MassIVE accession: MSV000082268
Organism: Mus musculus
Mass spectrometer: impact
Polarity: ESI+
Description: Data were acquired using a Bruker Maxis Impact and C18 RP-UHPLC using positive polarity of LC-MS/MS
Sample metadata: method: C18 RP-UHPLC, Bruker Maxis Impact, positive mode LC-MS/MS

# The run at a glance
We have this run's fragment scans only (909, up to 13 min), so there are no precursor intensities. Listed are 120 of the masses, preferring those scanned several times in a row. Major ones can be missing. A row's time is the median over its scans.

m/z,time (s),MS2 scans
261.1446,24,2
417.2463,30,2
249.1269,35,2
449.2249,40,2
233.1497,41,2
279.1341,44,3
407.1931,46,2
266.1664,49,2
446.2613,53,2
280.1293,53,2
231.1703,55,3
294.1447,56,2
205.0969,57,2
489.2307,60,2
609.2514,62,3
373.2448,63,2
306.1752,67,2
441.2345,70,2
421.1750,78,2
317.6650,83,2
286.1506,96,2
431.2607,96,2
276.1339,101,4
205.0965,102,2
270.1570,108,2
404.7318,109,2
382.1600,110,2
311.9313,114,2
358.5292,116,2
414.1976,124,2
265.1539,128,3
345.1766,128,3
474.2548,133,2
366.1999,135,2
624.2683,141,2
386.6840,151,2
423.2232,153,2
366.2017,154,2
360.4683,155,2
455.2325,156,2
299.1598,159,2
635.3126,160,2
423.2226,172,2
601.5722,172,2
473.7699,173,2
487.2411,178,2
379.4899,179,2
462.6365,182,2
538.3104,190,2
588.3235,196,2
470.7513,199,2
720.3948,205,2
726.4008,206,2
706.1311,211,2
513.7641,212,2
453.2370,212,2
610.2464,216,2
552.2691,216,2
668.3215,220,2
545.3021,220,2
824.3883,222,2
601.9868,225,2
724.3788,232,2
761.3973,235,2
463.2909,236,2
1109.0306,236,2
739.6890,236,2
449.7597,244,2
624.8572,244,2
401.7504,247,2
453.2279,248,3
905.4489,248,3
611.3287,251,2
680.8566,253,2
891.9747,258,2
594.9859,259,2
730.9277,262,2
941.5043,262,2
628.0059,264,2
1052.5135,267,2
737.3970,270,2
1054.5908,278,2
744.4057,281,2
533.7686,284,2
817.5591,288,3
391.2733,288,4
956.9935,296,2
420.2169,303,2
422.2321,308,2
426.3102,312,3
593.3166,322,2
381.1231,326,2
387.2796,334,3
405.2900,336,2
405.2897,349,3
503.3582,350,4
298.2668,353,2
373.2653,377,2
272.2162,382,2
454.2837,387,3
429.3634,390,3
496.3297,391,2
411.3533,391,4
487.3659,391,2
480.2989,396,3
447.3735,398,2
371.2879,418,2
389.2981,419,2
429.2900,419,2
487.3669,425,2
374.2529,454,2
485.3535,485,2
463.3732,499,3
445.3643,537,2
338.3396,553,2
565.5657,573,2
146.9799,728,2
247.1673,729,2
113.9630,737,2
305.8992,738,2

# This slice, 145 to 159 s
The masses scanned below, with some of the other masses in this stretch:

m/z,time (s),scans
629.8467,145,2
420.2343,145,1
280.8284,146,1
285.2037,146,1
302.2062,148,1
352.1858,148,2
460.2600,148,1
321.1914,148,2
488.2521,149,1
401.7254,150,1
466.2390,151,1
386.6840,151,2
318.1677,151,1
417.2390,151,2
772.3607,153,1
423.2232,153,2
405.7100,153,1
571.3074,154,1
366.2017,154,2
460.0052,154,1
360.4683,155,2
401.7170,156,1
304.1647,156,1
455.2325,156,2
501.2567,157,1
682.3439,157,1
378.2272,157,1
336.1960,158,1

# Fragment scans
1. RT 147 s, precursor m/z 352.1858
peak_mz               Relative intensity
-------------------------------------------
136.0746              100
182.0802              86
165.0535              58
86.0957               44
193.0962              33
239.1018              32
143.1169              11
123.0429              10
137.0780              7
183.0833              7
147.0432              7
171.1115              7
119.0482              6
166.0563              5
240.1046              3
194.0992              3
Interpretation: [M+H]+ of C17H25N3O5; a weak lead is Leu-Gly-Tyr, CC(C)CC(N)C(=O)NCC(=O)NC(Cc1ccc(O)cc1)C(=O)O or something close to it. Likely class: Polypeptides.

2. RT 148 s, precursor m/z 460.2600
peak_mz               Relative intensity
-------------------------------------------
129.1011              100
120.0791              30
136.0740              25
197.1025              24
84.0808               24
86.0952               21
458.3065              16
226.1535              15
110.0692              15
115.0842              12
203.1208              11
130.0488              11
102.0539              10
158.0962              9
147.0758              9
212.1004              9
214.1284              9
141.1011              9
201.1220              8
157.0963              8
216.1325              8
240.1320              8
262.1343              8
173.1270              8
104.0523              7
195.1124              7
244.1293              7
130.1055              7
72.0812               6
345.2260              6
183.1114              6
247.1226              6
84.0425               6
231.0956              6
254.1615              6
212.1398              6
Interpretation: By mass alone: 158.0962 C11H12N+, 130.0488 C5H8NO3+, 102.0539 C4H8NO2+, 86.0952 C5H12N+, 84.0808 C5H10N+. Often a marker: 86.0952 (leucine or isoleucine immonium), 84.0808 (lysine or pipecolate immonium); isomers are possible. Formula candidates: C28H34N3O3+ 0.15. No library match.

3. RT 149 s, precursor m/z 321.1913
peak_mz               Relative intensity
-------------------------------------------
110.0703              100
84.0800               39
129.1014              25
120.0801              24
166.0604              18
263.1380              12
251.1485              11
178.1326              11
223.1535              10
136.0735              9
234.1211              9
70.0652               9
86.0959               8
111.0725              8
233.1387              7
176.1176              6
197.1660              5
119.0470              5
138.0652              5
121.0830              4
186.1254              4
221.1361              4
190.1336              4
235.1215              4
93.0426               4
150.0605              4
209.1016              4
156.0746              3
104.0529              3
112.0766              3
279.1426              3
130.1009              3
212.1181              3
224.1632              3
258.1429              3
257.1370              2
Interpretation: By mass alone: 86.0959 C5H12N+, 84.0800 C5H10N+, 70.0652 C4H8N+. Often a marker: 84.0800 (lysine or pipecolate immonium); isomers are possible. Formula candidates: C16H25N4O3+ 0.18. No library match.

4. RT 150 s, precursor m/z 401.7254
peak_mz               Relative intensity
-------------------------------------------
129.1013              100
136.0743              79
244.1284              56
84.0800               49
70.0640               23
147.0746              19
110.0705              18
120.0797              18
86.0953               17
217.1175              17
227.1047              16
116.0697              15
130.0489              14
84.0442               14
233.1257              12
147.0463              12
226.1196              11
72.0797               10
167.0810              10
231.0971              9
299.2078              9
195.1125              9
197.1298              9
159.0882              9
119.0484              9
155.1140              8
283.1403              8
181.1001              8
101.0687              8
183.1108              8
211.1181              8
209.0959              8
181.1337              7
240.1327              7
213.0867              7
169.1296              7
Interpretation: By mass alone: 147.0746 C5H11N2O3+, 116.0697 C5H10NO2+, 86.0953 C5H12N+, 84.0800 C5H10N+, 70.0640 C4H8N+. Often a marker: 86.0953 (leucine or isoleucine immonium), 84.0800 (lysine or pipecolate immonium), 70.0640 (proline immonium); isomers are possible. No formula scored well. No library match.

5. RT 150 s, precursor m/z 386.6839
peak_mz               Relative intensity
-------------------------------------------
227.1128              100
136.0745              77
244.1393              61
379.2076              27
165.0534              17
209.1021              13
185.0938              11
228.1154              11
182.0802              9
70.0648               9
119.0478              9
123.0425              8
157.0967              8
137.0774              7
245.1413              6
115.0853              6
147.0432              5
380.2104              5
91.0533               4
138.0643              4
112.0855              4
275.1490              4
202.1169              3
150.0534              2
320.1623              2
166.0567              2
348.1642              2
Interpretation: By mass alone: 115.0853 C5H11N2O+, 70.0648 C4H8N+. No formula scored well. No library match.

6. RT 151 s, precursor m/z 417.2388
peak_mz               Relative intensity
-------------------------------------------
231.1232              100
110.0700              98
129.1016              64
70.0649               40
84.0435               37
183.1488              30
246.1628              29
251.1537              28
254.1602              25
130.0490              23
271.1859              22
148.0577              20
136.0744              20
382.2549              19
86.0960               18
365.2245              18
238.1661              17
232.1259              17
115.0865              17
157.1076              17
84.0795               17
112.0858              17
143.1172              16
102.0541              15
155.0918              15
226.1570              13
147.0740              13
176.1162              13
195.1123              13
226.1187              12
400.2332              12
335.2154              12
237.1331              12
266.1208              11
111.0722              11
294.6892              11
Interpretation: By mass alone: 130.0490 C5H8NO3+, 110.0700 C5H8N3+, 86.0960 C5H12N+, 84.0435 C4H6NO+, 70.0649 C4H8N+. Often a marker: 110.0700 (histidine immonium), 86.0960 (leucine or isoleucine immonium), 84.0435 (glutamate or glutamine fragment); isomers are possible. No formula scored well. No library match.

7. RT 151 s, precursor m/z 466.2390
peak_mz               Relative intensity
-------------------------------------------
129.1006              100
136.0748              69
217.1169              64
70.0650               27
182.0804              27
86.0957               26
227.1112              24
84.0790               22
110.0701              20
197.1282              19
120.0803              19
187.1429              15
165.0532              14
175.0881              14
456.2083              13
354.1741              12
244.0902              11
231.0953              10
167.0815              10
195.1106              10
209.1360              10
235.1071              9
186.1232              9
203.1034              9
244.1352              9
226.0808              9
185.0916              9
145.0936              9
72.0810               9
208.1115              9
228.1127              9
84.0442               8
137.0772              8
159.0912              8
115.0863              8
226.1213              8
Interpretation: By mass alone: 110.0701 C5H8N3+, 86.0957 C5H12N+, 84.0442 C4H6NO+, 72.0810 C4H10N+, 70.0650 C4H8N+. Often a marker: 110.0701 (histidine immonium), 86.0957 (leucine or isoleucine immonium), 70.0650 (proline immonium); isomers are possible. No formula scored well. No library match.

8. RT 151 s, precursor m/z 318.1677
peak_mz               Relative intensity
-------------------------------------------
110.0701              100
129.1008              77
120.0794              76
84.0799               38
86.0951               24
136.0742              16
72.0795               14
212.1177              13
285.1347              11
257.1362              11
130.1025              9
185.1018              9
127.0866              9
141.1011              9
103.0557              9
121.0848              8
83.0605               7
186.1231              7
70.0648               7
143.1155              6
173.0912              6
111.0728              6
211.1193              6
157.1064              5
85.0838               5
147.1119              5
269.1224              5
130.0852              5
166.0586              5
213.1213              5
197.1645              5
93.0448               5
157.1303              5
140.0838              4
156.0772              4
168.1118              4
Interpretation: By mass alone: 127.0866 C6H11N2O+, 110.0701 C5H8N3+, 86.0951 C5H12N+, 84.0799 C5H10N+, 72.0795 C4H10N+. Often a marker: 110.0701 (histidine immonium), 86.0951 (leucine or isoleucine immonium), 84.0799 (lysine or pipecolate immonium); isomers are possible. No formula scored well. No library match.

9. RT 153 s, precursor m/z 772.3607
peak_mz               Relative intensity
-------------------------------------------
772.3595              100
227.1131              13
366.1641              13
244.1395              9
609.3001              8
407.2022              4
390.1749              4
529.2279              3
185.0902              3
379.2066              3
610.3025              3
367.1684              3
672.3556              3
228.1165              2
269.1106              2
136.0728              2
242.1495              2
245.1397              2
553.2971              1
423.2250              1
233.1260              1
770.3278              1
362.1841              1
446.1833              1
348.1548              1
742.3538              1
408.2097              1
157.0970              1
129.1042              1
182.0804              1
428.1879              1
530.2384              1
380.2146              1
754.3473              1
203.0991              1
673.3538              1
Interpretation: Likely formula C35H49N9O11 ([M+H]+, ion C35H50N9O11+).
Candidates for C35H49N9O11 [M+H]+, with the chance of each:
- N=C(N)NCCCC(NC(=O)C(N)CO)C(=O)NC(Cc1ccc(O)cc1)C(=O)N1CCCC1C(=O)NC(CO)C(=O)NC(Cc1ccc(O)cc1)C(=O)O (in silico): 0.22
- not listed: 0.78

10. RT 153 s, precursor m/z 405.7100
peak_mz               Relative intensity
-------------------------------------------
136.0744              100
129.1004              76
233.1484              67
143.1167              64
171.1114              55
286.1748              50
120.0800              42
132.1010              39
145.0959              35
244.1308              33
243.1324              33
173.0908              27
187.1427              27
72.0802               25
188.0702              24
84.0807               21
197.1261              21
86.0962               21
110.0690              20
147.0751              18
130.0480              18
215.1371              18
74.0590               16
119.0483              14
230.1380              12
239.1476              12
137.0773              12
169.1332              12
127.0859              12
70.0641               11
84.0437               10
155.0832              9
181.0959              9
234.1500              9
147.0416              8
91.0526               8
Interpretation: By mass alone: 147.0751 C5H11N2O3+, 145.0959 C6H13N2O2+, 86.0962 C5H12N+, 84.0807 C5H10N+, 72.0802 C4H10N+. Often a marker: 86.0962 (leucine or isoleucine immonium), 84.0807 (lysine or pipecolate immonium); isomers are possible. No formula scored well. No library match.

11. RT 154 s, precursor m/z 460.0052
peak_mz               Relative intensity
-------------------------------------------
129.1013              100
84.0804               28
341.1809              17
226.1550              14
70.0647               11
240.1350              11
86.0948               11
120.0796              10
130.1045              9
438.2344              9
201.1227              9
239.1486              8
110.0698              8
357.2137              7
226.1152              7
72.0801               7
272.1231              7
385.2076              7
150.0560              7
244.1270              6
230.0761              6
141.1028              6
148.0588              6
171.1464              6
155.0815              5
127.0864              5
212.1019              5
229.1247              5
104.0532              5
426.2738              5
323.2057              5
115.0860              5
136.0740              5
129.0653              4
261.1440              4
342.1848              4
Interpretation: By mass alone: 127.0864 C6H11N2O+, 86.0948 C5H12N+, 84.0804 C5H10N+, 72.0801 C4H10N+, 70.0647 C4H8N+. Often a marker: 84.0804 (lysine or pipecolate immonium); isomers are possible. Formula candidates: C15H21BrClKN3O4+ 0.27. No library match.

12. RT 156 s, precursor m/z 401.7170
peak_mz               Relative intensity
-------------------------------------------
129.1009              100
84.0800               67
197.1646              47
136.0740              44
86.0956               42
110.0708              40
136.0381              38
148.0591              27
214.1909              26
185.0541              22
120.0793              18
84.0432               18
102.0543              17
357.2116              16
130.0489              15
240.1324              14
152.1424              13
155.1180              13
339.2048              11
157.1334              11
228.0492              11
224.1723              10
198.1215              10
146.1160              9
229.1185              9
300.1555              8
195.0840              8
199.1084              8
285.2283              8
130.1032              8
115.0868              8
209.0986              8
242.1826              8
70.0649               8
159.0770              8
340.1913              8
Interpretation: By mass alone: 152.1424 C10H18N+, 130.0489 C5H8NO3+, 102.0543 C4H8NO2+, 86.0956 C5H12N+, 84.0800 C5H10N+. Often a marker: 86.0956 (leucine or isoleucine immonium), 84.0800 (lysine or pipecolate immonium); isomers are possible. No formula scored well. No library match.

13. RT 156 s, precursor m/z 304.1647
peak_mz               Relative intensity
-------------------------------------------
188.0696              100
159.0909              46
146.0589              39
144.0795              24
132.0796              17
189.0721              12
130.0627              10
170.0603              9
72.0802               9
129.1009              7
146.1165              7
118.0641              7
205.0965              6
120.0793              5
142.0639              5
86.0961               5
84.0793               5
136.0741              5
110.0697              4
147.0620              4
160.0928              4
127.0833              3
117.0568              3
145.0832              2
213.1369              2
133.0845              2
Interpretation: Peaks explained: 188.0696 C11H10NO2+, 159.0909 C10H11N2+, 146.0589 C9H8NO+, 144.0795 C10H10N+, 132.0796 C9H10N+, 72.0802 C4H10N+. [M+H]+ of C16H21N3O3; a weak lead is Val-trp, CC(C)C(N)C(=O)NC(Cc1c[nH]c2ccccc12)C(=O)O or something close to it. Likely class: Carboxylic acids and derivatives.

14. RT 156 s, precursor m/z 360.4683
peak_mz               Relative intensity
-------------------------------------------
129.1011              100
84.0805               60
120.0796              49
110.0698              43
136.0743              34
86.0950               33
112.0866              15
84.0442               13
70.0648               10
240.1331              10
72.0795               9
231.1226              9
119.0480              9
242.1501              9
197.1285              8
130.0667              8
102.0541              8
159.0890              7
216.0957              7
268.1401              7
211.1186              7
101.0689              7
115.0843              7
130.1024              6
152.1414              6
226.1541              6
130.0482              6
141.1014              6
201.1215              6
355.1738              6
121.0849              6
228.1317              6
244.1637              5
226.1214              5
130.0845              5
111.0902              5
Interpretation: By mass alone: 86.0950 C5H12N+, 84.0805 C5H10N+, 84.0442 C4H6NO+, 72.0795 C4H10N+, 70.0648 C4H8N+. Often a marker: 86.0950 (leucine or isoleucine immonium), 84.0805 (lysine or pipecolate immonium); isomers are possible. No formula scored well. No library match.

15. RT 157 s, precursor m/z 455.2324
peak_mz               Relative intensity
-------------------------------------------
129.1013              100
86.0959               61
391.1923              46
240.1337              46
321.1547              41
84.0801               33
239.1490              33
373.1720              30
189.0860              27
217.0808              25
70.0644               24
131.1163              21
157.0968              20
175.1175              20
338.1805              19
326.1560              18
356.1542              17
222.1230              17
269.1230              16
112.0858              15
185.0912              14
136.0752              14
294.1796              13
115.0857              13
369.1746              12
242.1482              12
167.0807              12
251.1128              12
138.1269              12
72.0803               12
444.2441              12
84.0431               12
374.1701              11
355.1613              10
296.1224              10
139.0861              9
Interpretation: By mass alone: 138.1269 C9H16N+, 115.0857 C5H11N2O+, 86.0959 C5H12N+, 84.0801 C5H10N+, 70.0644 C4H8N+. Often a marker: 86.0959 (leucine or isoleucine immonium), 84.0801 (lysine or pipecolate immonium), 70.0644 (proline immonium); isomers are possible. No formula scored well. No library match.

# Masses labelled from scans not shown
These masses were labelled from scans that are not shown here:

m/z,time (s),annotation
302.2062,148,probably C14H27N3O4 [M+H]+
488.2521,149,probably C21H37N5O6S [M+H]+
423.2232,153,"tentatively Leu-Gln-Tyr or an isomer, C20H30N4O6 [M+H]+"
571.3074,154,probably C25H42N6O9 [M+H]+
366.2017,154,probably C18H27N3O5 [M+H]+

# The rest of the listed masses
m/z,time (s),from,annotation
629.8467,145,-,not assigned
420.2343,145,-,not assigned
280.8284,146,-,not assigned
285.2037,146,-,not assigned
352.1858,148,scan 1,"tentatively Leu-Gly-Tyr or an isomer, C17H25N3O5 [M+H]+"
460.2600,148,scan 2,not assigned
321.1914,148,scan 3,not assigned
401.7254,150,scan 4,not assigned
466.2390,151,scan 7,not assigned
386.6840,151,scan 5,not assigned
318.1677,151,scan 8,not assigned
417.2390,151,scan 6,not assigned
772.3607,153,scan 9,probably C35H49N9O11 [M+H]+
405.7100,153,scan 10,not assigned
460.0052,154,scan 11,not assigned
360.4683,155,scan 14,not assigned
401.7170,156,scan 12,not assigned
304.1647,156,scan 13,"tentatively Val-trp or an isomer, C16H21N3O3 [M+H]+"
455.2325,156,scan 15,not assigned
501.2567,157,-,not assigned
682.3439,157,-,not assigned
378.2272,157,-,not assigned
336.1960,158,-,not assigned